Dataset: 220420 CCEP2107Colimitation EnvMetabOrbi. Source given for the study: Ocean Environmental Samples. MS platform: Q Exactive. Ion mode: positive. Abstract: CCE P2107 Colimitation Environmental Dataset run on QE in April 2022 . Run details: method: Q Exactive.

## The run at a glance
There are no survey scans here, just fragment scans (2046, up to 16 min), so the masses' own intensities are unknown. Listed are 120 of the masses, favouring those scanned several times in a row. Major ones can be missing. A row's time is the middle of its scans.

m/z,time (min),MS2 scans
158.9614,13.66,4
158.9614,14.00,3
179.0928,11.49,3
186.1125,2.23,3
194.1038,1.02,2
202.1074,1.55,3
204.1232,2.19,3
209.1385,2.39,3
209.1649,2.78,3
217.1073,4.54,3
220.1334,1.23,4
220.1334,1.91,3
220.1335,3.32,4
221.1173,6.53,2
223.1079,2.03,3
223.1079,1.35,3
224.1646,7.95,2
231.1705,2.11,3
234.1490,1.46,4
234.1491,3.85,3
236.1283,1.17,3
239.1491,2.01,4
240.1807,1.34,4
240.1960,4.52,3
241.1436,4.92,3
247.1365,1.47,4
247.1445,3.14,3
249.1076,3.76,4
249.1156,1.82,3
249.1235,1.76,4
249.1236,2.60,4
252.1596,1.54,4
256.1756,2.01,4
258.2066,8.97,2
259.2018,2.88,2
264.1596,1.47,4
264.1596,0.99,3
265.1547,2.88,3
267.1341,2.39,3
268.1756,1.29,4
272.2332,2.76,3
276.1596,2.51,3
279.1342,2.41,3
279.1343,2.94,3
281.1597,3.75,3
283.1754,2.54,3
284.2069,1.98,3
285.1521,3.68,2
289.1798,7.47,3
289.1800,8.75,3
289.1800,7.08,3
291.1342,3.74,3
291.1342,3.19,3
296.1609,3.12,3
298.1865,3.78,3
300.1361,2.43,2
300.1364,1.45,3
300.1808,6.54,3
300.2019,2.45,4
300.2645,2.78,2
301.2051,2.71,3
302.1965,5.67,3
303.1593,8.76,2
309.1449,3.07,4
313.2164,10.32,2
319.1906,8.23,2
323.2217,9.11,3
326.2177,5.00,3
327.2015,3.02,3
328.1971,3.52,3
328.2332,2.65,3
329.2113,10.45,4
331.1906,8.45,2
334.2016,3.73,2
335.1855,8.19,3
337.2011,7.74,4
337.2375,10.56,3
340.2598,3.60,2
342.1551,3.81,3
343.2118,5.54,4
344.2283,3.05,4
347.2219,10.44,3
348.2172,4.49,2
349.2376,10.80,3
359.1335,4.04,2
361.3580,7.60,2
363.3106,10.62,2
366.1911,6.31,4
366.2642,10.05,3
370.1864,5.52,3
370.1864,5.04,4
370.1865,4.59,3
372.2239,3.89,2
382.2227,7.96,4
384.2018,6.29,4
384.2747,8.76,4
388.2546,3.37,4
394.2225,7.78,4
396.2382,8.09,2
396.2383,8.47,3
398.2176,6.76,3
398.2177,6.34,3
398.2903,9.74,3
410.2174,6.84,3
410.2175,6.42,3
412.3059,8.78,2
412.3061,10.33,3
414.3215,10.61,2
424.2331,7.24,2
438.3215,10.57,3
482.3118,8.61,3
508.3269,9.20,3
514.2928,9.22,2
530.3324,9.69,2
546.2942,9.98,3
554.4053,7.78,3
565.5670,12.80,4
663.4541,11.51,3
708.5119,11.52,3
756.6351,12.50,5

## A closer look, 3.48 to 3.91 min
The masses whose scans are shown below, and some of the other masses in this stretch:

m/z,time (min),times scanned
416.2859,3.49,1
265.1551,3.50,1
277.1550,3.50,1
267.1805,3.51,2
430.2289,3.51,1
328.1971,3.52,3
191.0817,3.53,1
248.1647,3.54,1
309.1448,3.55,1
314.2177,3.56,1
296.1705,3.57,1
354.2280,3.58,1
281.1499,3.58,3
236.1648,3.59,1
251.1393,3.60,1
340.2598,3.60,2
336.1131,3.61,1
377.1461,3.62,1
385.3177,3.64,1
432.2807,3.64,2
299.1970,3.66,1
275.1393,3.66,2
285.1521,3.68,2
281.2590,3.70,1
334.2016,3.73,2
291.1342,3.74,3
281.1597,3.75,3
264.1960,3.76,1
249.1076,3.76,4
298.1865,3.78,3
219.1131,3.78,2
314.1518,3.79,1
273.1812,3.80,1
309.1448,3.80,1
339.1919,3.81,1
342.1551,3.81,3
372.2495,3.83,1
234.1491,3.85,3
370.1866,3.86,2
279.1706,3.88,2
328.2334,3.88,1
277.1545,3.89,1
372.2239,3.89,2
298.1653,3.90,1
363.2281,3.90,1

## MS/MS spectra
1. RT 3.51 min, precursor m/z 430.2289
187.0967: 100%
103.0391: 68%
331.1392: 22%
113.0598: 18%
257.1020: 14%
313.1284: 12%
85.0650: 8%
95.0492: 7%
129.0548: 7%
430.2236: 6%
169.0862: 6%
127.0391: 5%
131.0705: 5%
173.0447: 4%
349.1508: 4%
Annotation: Ranked ion formulas (unconfirmed): C17H36NO11+ 0.56. The first would be C17H32O11 as [M+NH4]+. Under C17H36NO11+: assigned ions: 331.1392 C15H23O8+, 313.1284 C15H21O7+, 187.0967 C9H15O4+, 173.0447 C7H9O5+, 169.0862 C9H13O3+, 131.0705 C6H11O3+, 129.0548 C6H9O3+, 127.0391 C6H7O3+, 113.0598 C6H9O2+, 103.0391 C4H7O3+, 95.0492 C6H7O+, 85.0650 C5H9O+.

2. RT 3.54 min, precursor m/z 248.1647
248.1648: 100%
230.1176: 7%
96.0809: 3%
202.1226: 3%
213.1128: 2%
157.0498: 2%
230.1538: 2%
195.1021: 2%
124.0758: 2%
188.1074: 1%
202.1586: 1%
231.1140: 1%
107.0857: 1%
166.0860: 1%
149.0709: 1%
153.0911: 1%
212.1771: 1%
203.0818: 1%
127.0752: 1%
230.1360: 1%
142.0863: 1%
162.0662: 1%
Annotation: Best ion formula, uncertain: C15H22NO2+.

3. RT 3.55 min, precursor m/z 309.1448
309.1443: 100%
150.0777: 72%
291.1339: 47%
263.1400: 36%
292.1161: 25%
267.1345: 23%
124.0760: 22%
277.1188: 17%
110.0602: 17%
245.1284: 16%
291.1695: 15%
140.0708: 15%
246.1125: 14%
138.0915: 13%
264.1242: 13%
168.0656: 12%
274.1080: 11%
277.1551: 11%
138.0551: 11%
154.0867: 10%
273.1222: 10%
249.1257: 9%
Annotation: Composition C15H21N2O5+; not identified further. This scan alone may not settle the call. Estimated probability 0.97.
Peaks:
- 309.1443 C15H21N2O5+ (precursor)
- 291.1339 C15H19N2O4+ (H2O lost)
- 277.1188 C14H17N2O4+ (CH4O lost)
- 274.1080 C15H16NO4+ (H2O + NH3 lost)
- 267.1345 C13H19N2O4+ (C2H2O lost)
- 264.1242 C14H18NO4+ (CH3NO lost)
- 263.1400 C14H19N2O3+ (CH2O2 lost)
- 246.1125 C14H16NO3+ (CH5NO2 lost)
- 245.1284 C14H17N2O2+ (CH2O2 + H2O lost)
- 168.0656 C8H10NO3+
- 154.0867 C8H12NO2+
- 140.0708 C7H10NO2+
- 138.0915 C8H12NO+
- 138.0551 C7H8NO2+
- 124.0760 C7H10NO+
- 110.0602 C6H8NO+

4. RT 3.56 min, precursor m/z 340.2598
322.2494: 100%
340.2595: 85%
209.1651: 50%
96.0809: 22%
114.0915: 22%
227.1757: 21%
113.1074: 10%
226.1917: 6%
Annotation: Likely O=C1CCCCCNC(=O)CCCCCNC(=O)CCCCCN1 (C18H33N3O3, [M+H]+). Estimated probability 0.75. Class: Lactams.
Peaks:
- 340.2595 C18H34N3O3+ (precursor)
- 322.2494 C18H32N3O2+ (H2O lost)
- 227.1757 C12H23N2O2+
- 226.1917 C12H24N3O+
- 209.1651 C12H21N2O+
- 114.0915 C6H12NO+
- 113.1074 C6H13N2+
- 96.0809 C6H10N+
Candidates for C18H33N3O3 [M+H]+, with the chance of each:
- O=C1CCCCCNC(=O)CCCCCNC(=O)CCCCCN1 (0.75)
- not listed (0.25)

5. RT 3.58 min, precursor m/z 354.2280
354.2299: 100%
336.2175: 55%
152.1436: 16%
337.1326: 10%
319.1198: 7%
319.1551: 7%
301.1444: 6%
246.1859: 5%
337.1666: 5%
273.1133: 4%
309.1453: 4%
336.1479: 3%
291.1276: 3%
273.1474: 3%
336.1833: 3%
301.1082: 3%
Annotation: Best ion formula, uncertain: C19H32NO5+. This scan alone may not settle the call. Estimated probability 0.74.
Peaks:
- 354.2299 C19H32NO5+ (precursor)
- 336.2175 C19H30NO4+ (H2O lost)
- 246.1859 C16H24NO+
- 152.1436 C10H18N+

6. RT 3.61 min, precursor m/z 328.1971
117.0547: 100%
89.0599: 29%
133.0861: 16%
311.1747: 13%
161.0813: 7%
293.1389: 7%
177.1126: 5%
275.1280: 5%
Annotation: [M+NH4]+ of C13H26O8; a weak lead is COC(=O)COCCOCCOCCOCCOCCO or something close to it. Estimated probability 0.52.
Peaks:
- 177.1126 C8H17O4+
- 161.0813 C7H13O4+
- 117.0547 C5H9O3+
- 89.0599 C4H9O2+
Candidates for C13H26O8 [M+NH4]+, with the chance of each:
- COC(=O)COCCOCCOCCOCCOCCO (0.24)
- not listed (0.76)

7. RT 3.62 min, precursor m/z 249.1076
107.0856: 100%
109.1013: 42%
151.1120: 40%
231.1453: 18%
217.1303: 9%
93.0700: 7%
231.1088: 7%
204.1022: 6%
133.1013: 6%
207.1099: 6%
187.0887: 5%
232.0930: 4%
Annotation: Ranked ion formulas (unconfirmed): C12H22ClOS+ 0.09. By mass alone: 109.1013 C8H13+, 107.0856 C8H11+, 93.0700 C7H9+.

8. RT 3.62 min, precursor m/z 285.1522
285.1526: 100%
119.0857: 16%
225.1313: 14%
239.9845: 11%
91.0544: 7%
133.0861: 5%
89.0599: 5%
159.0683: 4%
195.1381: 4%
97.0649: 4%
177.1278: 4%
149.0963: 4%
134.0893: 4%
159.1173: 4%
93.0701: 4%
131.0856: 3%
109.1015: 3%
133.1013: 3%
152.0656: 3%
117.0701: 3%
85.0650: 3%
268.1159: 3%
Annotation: Best ion formula, uncertain: C15H25O3S+. Estimated probability 0.85.
Peaks:
- 285.1526 C15H25O3S+ (precursor)
- 225.1313 C13H21OS+ (C2H4O2 lost)
- 195.1381 C12H19O2+ (C3H6OS lost)
- 177.1278 C12H17O+
- 159.1173 C12H15+
- 152.0656 C9H12S+•
- 149.0963 C10H13O+
- 131.0856 C10H11+
- 119.0857 C9H11+
- 117.0701 C9H9+
- 109.1015 C8H13+
- 97.0649 C6H9O+
- 93.0701 C7H9+
- 91.0544 C7H7+
- 85.0650 C5H9O+

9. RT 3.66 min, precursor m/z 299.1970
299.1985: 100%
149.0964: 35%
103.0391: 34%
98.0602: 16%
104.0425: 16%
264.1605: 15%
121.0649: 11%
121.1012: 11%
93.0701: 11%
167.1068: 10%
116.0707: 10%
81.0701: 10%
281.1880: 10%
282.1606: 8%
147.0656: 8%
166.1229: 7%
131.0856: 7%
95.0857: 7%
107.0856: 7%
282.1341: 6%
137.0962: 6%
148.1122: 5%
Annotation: Best ion formula, uncertain: C15H27N2O4+. Estimated probability 0.53.
Peaks:
- 299.1985 C15H27N2O4+ (precursor)
- 264.1605 C15H22NO3+ (H2O + NH3 lost)
- 167.1068 C10H15O2+
- 166.1229 C10H16NO+
- 149.0964 C10H13O+
- 148.1122 C10H14N+
- 147.0656 C6H11O4+
- 137.0962 C9H13O+
- 131.0856 C10H11+
- 121.0649 C8H9O+
- 116.0707 C5H10NO2+
- 107.0856 C8H11+
- 103.0391 C4H7O3+
- 98.0602 C5H8NO+
- 95.0857 C7H11+
- 93.0701 C7H9+
- 81.0701 C6H9+

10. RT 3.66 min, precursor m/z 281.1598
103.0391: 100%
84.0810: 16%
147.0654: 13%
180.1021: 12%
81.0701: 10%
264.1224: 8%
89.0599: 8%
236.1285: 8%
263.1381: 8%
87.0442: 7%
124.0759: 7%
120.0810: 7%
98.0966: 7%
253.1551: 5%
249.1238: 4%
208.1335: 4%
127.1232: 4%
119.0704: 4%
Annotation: By mass alone: 147.0654 C6H11O4+, 124.0759 C7H10NO+, 120.0810 C8H10N+, 103.0391 C4H7O3+, 98.0966 C6H12N+, 89.0599 C4H9O2+, 87.0442 C4H7O2+, 84.0810 C5H10N+, 81.0701 C6H9+. Possible markers: 84.0810 (lysine or pipecolate immonium).

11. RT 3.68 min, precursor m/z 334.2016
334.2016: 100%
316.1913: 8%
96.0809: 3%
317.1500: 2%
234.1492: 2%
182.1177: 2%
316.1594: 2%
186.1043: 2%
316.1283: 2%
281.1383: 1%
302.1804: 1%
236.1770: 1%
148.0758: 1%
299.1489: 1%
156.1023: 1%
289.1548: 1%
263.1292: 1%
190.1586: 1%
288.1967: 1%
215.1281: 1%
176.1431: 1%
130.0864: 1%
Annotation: Composition C19H28NO4+; not identified further. Estimated probability 0.97.
Peaks:
- 334.2016 C19H28NO4+ (precursor)
- 316.1913 C19H26NO3+ (H2O lost)
- 288.1967 C18H26NO2+ (CH2O2 lost)
- 236.1770 C15H24O2+•
- 234.1492 C14H20NO2+
- 215.1281 C11H19O4+
- 190.1586 C13H20N+
- 186.1043 C13H14O+•
- 182.1177 C10H16NO2+
- 176.1431 C12H18N+
- 156.1023 C8H14NO2+
- 148.0758 C9H10NO+
- 130.0864 C6H12NO2+
- 96.0809 C6H10N+

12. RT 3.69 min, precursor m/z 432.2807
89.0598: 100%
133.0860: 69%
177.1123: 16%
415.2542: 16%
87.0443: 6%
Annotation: Likely Nonaethylene glycol, OCCOCCOCCOCCOCCOCCOCCOCCOCCO (C18H38O10, [M+NH4]+). Estimated probability 0.88. Class: Organooxygen compounds.
Peaks:
- 415.2542 C18H39O10+ (NH3 lost)
- 177.1123 C8H17O4+
- 89.0598 C4H9O2+
- 87.0443 C4H7O2+
Candidates for C18H38O10 [M+NH4]+, with the chance of each:
- Nonaethylene glycol, OCCOCCOCCOCCOCCOCCOCCOCCOCCO (0.88)
- not listed (0.12)

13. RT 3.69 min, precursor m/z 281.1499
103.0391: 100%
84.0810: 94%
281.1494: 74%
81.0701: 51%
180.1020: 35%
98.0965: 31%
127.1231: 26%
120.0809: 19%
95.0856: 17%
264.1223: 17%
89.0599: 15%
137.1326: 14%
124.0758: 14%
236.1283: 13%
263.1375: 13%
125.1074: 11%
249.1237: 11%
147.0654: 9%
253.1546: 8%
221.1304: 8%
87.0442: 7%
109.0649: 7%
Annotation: Best ion formula, uncertain: C14H21N2O4+. Estimated probability 0.87.
Peaks:
- 281.1494 C14H21N2O4+ (precursor)
- 253.1546 C13H21N2O3+ (CO lost)
- 249.1237 C13H17N2O3+ (CH4O lost)
- 236.1283 C13H18NO3+ (CH3NO lost)
- 180.1020 C10H14NO2+
- 147.0654 C6H11O4+
- 137.1326 C10H17+
- 127.1231 C7H15N2+
- 125.1074 C7H13N2+
- 124.0758 C7H10NO+
- 120.0809 C8H10N+
- 109.0649 C7H9O+
- 103.0391 C4H7O3+
- 98.0965 C6H12N+
- 95.0856 C7H11+
- 87.0442 C4H7O2+
- 84.0810 C5H10N+
- 81.0701 C6H9+

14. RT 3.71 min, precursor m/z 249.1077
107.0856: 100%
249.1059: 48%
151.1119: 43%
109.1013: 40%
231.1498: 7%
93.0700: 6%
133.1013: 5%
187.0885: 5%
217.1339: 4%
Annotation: By mass alone: 109.1013 C8H13+, 107.0856 C8H11+, 93.0700 C7H9+.

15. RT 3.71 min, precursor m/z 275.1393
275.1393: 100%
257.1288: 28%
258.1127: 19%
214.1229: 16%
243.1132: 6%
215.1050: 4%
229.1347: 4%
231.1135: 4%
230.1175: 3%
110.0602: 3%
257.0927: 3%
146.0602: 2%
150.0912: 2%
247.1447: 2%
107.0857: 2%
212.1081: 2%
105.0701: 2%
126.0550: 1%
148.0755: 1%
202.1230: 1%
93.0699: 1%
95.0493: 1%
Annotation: Composition C15H19N2O3+; not identified further. Estimated probability 0.99.
Peaks:
- 275.1393 C15H19N2O3+ (precursor)
- 258.1127 C15H16NO3+ (NH3 lost)
- 257.1288 C15H17N2O2+ (H2O lost)
- 247.1447 C14H19N2O2+ (CO lost)
- 243.1132 C14H15N2O2+ (CH4O lost)
- 231.1135 C13H15N2O2+ (C2H4O lost)
- 230.1175 C14H16NO2+ (CH3NO lost)
- 229.1347 C14H17N2O+ (CH2O2 lost)
- 214.1229 C14H16NO+ (CH3NO2 lost)
- 212.1081 C14H14NO+ (CH5NO2 lost)
- 202.1230 C13H16NO+ (C2H3NO2 lost)
- 150.0912 C9H12NO+
- 148.0755 C9H10NO+
- 146.0602 C9H8NO+
- 126.0550 C6H8NO2+
- 110.0602 C6H8NO+
- 107.0857 C8H11+
- 105.0701 C8H9+
- 95.0493 C6H7O+
- 93.0699 C7H9+

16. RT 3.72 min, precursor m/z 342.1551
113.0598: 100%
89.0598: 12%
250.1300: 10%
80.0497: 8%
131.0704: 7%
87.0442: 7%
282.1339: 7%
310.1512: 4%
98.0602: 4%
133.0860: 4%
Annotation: C16H24NO7+; most likely C16H20O7 as [M+NH4]+. No structure assigned. Estimated probability 0.83.
Peaks:
- 282.1339 C14H20NO5+ (C2H4O2 lost)
- 131.0704 C6H11O3+
- 113.0598 C6H9O2+
- 89.0598 C4H9O2+
- 87.0442 C4H7O2+

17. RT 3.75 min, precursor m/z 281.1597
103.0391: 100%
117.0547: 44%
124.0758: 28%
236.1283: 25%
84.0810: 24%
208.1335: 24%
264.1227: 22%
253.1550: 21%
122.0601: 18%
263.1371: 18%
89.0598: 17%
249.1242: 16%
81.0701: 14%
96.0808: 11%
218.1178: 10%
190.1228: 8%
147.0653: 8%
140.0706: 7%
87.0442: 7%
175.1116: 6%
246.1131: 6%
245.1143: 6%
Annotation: By mass alone: 147.0653 C6H11O4+, 140.0706 C7H10NO2+, 124.0758 C7H10NO+, 122.0601 C7H8NO+, 117.0547 C5H9O3+, 103.0391 C4H7O3+, 96.0808 C6H10N+, 89.0598 C4H9O2+, 87.0442 C4H7O2+, 84.0810 C5H10N+, 81.0701 C6H9+. Possible markers: 89.0598 (polyethylene glycol unit), 84.0810 (lysine or pipecolate immonium).

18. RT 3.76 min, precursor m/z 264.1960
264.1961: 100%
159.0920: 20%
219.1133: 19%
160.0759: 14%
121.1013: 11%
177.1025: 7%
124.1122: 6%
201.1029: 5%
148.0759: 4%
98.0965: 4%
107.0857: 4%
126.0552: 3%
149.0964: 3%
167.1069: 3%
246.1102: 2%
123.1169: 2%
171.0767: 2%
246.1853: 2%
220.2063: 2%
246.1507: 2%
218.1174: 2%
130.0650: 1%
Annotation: Best ion formula, uncertain: C16H26NO2+.

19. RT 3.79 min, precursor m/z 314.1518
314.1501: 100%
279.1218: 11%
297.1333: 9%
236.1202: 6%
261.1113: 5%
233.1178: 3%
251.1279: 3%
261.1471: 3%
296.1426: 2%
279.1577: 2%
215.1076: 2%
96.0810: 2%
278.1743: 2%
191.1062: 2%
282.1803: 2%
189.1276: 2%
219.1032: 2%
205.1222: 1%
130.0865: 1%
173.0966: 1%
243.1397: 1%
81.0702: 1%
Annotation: Neutral losses: H2O to 296.1426, HCl to 278.1743. By mass alone: 130.0865 C6H12NO2+, 96.0810 C6H10N+, 81.0702 C6H9+.

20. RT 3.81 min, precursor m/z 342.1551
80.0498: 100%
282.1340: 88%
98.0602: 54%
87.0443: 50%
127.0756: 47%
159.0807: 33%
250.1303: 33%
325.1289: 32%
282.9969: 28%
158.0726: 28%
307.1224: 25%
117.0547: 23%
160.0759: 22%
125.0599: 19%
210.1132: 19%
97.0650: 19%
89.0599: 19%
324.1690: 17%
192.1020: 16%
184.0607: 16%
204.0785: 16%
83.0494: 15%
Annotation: Composition C16H24NO7+; not identified further. This scan alone may not settle the call. Estimated probability 0.97.
Peaks:
- 325.1289 C16H21O7+ (NH3 lost)
- 282.1340 C14H20NO5+ (C2H4O2 lost)
- 210.1132 C11H16NO3+
- 204.0785 C12H12O3+•
- 192.1020 C11H14NO2+
- 184.0607 C8H10NO4+
- 160.0759 C10H10NO+
- 159.0807 C11H11O+
- 158.0726 C11H10O+•
- 127.0756 C7H11O2+
- 125.0599 C7H9O2+
- 117.0547 C5H9O3+
- 97.0650 C6H9O+
- 89.0599 C4H9O2+
- 87.0443 C4H7O2+
- 83.0494 C5H7O+

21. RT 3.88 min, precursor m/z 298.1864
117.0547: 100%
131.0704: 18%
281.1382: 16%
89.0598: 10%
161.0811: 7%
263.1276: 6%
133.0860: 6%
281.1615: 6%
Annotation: C12H28NO7+; most likely C12H24O7 as [M+NH4]+. No structure assigned. Estimated probability 0.99.
Peaks:
- 161.0811 C7H13O4+
- 131.0704 C6H11O3+
- 117.0547 C5H9O3+
- 89.0598 C4H9O2+
Candidates for C12H24O7 [M+NH4]+, with the chance of each:
- COCCOCCOCCOCCOCC(=O)OC (0.14)
- COC(=O)CCOCCOCCOCCOCCO (0.04)
- not listed (0.82)

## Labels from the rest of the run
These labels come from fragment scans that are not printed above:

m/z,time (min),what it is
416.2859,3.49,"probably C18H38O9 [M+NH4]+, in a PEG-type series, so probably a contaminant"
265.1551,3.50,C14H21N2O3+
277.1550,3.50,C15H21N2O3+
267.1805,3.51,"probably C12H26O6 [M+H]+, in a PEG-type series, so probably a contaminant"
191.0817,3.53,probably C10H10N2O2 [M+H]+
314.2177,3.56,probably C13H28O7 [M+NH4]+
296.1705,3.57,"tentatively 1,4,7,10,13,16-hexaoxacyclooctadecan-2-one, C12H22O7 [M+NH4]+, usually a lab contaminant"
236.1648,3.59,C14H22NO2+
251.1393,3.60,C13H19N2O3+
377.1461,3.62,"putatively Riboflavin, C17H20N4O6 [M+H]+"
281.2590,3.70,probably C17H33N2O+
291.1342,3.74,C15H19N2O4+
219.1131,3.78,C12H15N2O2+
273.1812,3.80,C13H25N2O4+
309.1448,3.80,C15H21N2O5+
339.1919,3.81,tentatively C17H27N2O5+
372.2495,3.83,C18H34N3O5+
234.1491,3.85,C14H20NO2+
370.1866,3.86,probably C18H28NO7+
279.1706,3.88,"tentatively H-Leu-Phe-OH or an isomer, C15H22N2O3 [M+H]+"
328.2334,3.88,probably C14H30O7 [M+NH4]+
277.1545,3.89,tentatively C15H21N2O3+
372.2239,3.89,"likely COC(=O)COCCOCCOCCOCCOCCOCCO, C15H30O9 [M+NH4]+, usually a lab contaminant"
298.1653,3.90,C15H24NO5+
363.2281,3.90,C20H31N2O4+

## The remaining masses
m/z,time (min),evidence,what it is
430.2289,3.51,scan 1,not assigned
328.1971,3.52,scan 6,"tentatively COC(=O)COCCOCCOCCOCCOCCO or an isomer, C13H26O8 [M+NH4]+, usually a lab contaminant"
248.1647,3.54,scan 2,tentatively C15H22NO2+
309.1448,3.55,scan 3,probably C15H21N2O5+
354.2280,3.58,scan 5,tentatively C19H32NO5+
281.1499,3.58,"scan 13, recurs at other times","tentatively C14H21N2O4+ (perhaps background, or a peak's tail)"
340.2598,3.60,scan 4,"likely O=C1CCCCCNC(=O)CCCCCNC(=O)CCCCCN1, C18H33N3O3 [M+H]+, usually a lab contaminant"
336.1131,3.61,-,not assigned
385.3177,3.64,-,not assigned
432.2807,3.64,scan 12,"likely Nonaethylene glycol, C18H38O10 [M+NH4]+, usually a lab contaminant"
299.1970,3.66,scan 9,tentatively C15H27N2O4+
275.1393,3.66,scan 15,C15H19N2O3+
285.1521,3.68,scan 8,tentatively C15H25O3S+
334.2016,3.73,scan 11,C19H28NO4+
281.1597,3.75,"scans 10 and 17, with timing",probably [M+H]+ of the molecule that gives 298.1865 (C12H24O7)
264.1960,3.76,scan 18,tentatively C16H26NO2+
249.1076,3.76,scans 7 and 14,not assigned
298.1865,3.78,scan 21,probably C12H24O7 [M+NH4]+
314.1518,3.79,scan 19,not assigned
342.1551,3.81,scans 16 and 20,probably C16H20O7 [M+NH4]+

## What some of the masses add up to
- At 3.78 min, 2 masses probably come from one molecule, C12H24O7: 298.1865 [M+NH4]+ and 281.1597 [M+H]+.